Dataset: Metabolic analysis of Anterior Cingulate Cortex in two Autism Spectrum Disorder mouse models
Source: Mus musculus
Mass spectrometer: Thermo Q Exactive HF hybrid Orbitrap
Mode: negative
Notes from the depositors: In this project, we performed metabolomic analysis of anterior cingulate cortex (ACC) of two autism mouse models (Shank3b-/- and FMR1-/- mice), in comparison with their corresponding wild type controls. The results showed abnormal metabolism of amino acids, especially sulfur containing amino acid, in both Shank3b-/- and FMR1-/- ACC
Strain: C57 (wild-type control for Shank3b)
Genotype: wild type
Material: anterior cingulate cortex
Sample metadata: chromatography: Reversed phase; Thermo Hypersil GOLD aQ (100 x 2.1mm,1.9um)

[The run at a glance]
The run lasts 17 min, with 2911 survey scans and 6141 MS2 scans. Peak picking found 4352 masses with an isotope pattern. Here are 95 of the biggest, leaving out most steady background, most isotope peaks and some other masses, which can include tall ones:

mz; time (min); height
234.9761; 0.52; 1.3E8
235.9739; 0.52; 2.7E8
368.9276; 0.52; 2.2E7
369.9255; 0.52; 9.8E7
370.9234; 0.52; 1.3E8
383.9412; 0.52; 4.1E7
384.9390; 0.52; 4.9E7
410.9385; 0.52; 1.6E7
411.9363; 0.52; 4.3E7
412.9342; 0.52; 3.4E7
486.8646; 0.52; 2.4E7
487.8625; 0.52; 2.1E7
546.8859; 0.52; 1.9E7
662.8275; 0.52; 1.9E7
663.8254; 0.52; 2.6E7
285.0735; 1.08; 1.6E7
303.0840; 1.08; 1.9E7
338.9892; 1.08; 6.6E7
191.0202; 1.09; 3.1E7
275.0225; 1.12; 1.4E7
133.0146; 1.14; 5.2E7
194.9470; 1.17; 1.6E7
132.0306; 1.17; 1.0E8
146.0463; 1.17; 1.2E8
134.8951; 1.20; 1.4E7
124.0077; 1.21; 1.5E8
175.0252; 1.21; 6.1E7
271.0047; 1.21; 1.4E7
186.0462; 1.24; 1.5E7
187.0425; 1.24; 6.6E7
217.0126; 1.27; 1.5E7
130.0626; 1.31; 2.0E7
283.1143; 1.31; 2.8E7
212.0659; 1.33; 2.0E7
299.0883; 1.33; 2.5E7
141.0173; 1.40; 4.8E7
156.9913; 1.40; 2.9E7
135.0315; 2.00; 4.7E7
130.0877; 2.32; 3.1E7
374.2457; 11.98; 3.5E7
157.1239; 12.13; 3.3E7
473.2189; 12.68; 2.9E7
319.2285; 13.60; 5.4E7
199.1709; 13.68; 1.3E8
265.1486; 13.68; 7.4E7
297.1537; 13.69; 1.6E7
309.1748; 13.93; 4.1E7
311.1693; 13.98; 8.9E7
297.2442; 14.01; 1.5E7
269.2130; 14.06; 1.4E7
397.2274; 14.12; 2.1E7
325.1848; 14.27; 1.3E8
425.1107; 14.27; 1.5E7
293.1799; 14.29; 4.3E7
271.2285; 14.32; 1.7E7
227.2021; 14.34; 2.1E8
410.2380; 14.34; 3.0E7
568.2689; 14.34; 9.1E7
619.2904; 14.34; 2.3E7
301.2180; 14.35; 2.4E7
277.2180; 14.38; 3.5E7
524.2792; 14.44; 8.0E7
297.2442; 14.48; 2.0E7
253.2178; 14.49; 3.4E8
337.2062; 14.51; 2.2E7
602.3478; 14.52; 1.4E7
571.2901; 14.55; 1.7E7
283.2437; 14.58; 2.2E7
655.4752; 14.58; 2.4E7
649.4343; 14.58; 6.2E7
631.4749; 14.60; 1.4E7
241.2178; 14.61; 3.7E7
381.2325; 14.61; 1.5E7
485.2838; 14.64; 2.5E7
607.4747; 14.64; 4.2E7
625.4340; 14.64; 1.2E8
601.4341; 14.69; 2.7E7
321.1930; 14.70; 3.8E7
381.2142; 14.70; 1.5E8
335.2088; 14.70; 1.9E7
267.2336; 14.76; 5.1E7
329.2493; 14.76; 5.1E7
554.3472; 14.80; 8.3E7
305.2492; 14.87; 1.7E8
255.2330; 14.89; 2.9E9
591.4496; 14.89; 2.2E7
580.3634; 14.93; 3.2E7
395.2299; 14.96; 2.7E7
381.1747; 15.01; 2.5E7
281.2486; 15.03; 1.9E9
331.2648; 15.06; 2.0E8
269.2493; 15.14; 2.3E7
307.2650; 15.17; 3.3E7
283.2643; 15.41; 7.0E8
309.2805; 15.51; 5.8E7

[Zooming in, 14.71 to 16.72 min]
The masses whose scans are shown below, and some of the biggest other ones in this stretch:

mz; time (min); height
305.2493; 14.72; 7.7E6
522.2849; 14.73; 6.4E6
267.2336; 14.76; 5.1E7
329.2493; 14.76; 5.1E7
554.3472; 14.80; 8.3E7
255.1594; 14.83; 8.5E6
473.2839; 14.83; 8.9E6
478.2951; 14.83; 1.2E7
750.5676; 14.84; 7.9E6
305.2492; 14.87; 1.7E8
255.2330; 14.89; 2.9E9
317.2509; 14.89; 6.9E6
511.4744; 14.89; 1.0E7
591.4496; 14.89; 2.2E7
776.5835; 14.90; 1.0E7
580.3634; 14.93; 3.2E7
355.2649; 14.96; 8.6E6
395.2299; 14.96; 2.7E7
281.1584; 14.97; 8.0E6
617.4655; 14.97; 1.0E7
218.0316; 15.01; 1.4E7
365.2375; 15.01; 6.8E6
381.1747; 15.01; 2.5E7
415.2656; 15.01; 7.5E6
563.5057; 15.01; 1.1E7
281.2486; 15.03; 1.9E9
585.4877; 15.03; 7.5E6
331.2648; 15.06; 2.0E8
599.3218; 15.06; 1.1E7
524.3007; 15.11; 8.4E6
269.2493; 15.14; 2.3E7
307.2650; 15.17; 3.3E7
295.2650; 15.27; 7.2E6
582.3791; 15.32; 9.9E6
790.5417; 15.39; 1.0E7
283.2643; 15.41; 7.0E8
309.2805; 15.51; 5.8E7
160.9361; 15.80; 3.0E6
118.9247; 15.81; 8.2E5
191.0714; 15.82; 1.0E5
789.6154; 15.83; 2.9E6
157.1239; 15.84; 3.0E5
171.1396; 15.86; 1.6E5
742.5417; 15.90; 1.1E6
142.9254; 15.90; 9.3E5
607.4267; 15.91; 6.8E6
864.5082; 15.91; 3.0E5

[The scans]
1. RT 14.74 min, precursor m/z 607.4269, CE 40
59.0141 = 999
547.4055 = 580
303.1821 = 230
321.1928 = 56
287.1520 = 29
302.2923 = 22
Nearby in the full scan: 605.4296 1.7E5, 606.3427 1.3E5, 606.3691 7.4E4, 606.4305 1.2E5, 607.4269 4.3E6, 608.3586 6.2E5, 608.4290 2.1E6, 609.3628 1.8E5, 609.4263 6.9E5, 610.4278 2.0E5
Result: Neutral losses: C2H4O2 to 547.4055. No formula scored well. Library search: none.

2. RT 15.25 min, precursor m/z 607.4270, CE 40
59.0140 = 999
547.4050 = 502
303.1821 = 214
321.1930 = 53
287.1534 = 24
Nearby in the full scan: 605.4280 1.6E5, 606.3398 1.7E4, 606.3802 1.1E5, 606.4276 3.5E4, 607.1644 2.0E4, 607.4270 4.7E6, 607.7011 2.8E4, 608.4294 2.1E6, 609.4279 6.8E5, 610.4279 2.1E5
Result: Neutral losses: C2H4O2 to 547.4050. No formula scored well. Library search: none.

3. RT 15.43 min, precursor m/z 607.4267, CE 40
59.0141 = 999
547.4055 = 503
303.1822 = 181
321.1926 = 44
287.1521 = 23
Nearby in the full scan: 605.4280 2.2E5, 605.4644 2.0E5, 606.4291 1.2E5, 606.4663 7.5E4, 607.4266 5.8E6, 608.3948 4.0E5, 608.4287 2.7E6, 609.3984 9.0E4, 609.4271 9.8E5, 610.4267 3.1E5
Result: Neutral losses: C2H4O2 to 547.4055. No formula scored well. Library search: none.

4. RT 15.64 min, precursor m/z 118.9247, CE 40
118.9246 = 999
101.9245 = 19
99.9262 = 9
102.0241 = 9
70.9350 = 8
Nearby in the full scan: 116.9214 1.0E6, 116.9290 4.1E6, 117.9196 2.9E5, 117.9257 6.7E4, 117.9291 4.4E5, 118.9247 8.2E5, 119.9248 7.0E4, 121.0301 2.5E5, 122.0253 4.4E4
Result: Likely inorganic or metal-containing ion. Estimated probability 0.65.

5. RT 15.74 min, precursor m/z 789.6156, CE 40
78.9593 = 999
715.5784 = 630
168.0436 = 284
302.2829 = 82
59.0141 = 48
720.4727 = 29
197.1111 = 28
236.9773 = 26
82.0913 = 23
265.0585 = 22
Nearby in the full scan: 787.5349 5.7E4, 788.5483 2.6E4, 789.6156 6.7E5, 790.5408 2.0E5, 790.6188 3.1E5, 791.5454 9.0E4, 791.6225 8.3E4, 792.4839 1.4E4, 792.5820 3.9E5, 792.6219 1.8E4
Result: [M+CH3COO]- of SM 36:1;O2, C41H83N2O6P. Estimated probability 1.00.
Peaks: 59.0141: C2H3O2- | 78.9593: O3P- | 168.0436: C4H11NO4P- | 715.5784: C40H80N2O6P-

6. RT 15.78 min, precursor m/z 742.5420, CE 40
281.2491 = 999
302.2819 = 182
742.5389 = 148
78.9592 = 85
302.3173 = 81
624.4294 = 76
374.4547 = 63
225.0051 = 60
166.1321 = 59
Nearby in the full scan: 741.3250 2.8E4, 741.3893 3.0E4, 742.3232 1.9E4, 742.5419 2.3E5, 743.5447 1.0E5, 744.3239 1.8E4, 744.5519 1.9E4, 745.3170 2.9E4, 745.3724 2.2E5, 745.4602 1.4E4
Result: Ion C41H77NO8P-, likely [M-H]- of C41H78NO8P; structure open. Estimated probability 0.94. Likely class: Glycerophospholipids.
Peaks: 78.9592: O3P- | 281.2491: C18H33O2- | 742.5389: C41H77NO8P- (precursor)

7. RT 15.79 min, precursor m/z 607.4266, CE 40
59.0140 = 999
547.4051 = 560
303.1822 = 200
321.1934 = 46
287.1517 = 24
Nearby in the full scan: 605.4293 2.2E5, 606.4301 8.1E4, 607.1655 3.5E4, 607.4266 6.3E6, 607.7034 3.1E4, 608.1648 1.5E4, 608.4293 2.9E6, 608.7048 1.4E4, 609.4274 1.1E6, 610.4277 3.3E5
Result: Precursor ion composition C32H63O8S-; no structure assigned.
Peaks: 59.0140: C2H3O2- | 303.1822: C15H27O6- | 321.1934: C15H29O7- | 547.4051: C30H59O6S-

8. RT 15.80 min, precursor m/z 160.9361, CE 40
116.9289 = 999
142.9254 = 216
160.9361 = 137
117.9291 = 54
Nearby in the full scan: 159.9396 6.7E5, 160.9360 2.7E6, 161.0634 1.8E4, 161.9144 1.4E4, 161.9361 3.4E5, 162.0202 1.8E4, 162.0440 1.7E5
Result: Likely inorganic or metal-containing ion. Estimated probability 0.80.

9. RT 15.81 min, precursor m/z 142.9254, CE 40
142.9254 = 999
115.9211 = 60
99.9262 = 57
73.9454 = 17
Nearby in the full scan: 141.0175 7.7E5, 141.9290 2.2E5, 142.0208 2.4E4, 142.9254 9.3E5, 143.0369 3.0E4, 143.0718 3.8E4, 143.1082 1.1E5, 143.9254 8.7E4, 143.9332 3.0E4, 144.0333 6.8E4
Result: Ion formula probably C3BrN2-. This scan alone may not settle the call.

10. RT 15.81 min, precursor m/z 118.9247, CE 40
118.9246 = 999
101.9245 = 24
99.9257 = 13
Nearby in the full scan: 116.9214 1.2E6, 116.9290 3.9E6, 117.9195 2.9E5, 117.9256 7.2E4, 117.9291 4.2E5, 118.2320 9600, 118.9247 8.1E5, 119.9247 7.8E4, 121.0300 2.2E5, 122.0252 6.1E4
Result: Likely inorganic or metal-containing ion. This scan alone may not settle the call. Estimated probability 0.78.

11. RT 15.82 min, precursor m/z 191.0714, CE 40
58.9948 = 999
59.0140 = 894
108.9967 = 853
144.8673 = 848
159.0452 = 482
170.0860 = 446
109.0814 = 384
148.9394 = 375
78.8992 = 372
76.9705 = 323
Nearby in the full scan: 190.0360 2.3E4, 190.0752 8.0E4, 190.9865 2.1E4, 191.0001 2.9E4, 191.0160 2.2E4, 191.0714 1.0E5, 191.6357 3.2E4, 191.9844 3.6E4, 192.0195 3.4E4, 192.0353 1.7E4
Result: Ion formula probably C11H11O3-. This scan alone may not settle the call. Much of the strong signal is not assigned to this ion. The spectrum may be mixed.

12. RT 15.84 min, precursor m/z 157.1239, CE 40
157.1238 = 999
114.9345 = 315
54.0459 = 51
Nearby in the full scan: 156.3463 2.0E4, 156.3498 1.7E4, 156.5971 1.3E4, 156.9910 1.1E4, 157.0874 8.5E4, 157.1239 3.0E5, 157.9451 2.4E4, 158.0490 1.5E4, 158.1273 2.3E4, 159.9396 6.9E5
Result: Ion formula C9H17O2-; adduct and structure open. This scan alone may not settle the call.

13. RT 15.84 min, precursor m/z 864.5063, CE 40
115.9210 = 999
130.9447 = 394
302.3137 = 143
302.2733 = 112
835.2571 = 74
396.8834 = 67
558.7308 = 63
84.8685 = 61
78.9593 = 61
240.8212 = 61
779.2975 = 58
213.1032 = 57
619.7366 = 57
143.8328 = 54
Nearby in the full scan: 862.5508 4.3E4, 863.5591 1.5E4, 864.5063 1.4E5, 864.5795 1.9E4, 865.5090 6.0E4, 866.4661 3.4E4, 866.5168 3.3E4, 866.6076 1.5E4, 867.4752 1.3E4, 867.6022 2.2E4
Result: Ion formula probably C46H75NO12P-. Another ion of the same compound would help confirm this. Much of the strong signal is not assigned to this ion.

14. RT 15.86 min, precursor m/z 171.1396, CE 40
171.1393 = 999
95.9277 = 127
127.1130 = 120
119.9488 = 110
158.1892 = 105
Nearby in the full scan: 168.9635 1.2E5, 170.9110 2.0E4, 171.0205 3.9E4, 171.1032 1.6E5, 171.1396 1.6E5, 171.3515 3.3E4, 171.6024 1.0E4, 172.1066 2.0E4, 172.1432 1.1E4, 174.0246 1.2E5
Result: Ion formula probably C10H19O2-. The spectrum may be mixed.

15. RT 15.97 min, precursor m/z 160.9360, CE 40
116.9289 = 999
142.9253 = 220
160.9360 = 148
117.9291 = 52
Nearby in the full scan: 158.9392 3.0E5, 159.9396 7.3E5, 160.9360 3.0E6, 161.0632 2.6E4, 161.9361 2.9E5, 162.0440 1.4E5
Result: Likely inorganic or metal-containing ion. Estimated probability 0.80.

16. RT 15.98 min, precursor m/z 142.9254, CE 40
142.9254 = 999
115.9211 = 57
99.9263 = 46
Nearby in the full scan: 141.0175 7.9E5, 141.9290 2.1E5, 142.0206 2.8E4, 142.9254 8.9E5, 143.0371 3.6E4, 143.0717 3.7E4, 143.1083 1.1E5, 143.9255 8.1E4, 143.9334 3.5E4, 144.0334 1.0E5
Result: Ion formula probably C3BrN2-.

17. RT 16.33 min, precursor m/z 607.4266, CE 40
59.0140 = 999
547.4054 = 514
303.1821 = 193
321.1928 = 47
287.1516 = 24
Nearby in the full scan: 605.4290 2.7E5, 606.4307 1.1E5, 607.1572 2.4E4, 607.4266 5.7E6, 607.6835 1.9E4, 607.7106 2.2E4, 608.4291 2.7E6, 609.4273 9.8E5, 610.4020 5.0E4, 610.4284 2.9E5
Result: Neutral losses: C2H4O2 to 547.4054. Formula candidates: C32H65O6P2-, score 0.49; C32H63O8S-, score 0.13. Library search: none.

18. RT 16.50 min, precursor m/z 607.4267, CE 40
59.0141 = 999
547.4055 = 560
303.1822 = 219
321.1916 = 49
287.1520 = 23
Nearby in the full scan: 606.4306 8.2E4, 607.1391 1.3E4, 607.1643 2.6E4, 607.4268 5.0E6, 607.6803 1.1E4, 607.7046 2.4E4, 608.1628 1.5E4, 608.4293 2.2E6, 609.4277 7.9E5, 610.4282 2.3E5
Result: Neutral losses: C2H4O2 to 547.4055. No formula scored well. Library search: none.

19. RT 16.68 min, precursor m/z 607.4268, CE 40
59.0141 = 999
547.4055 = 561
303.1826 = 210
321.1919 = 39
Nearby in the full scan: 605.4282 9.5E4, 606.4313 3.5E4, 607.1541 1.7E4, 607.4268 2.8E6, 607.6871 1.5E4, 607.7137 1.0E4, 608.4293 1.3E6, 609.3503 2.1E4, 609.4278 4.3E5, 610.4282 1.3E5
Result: Neutral losses: C2H4O2 to 547.4055. Formula candidates: C32H63O8S-, score 0.88. If C32H63O8S-: assigned product ions: 547.4055 C30H59O6S-, 303.1826 C15H27O6-, 59.0141 C2H3O2-. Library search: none.

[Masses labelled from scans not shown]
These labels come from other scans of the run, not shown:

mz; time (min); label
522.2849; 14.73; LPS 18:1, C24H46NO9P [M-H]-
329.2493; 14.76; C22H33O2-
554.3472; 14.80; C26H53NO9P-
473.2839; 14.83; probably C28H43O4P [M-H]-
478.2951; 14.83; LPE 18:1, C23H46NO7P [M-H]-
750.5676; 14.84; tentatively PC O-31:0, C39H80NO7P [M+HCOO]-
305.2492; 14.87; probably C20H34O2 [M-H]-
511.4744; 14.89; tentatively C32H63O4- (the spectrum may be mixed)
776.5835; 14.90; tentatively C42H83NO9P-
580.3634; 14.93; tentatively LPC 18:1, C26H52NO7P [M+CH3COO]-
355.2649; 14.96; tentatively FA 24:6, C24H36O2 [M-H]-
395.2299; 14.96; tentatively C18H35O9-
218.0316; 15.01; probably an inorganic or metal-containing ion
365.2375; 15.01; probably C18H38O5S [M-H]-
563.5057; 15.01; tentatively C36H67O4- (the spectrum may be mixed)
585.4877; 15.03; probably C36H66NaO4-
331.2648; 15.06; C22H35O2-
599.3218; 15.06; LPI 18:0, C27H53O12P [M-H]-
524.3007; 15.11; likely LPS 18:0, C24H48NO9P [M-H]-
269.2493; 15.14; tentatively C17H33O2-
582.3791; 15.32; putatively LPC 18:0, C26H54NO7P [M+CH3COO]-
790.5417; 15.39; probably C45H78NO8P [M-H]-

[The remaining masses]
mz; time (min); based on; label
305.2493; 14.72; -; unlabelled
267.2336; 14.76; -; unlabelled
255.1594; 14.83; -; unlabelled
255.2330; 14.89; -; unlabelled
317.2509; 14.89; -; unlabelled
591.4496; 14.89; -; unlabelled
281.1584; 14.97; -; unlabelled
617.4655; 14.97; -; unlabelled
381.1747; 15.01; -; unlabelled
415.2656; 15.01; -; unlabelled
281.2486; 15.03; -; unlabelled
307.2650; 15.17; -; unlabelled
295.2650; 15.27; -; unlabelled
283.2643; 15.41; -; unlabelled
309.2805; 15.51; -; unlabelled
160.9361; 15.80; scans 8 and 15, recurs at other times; probably an inorganic or metal-containing ion (perhaps background, or a peak's tail)
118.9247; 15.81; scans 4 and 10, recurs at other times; probably an inorganic or metal-containing ion (perhaps background, or a peak's tail)
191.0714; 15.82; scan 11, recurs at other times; tentatively C11H11O3- (the spectrum may be mixed) (perhaps background, or a peak's tail)
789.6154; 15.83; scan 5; SM 36:1;O2, C41H83N2O6P [M+CH3COO]-
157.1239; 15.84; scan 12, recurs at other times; probably C9H17O2- (perhaps background, or a peak's tail)
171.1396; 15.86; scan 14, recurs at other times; tentatively C10H19O2- (the spectrum may be mixed) (perhaps background, or a peak's tail)
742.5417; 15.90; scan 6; probably C41H78NO8P [M-H]-
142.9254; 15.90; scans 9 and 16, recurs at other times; tentatively C3BrN2- (perhaps background, or a peak's tail)
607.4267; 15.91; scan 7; C32H63O8S-
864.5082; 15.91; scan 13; tentatively C46H75NO12P- (the spectrum may be mixed)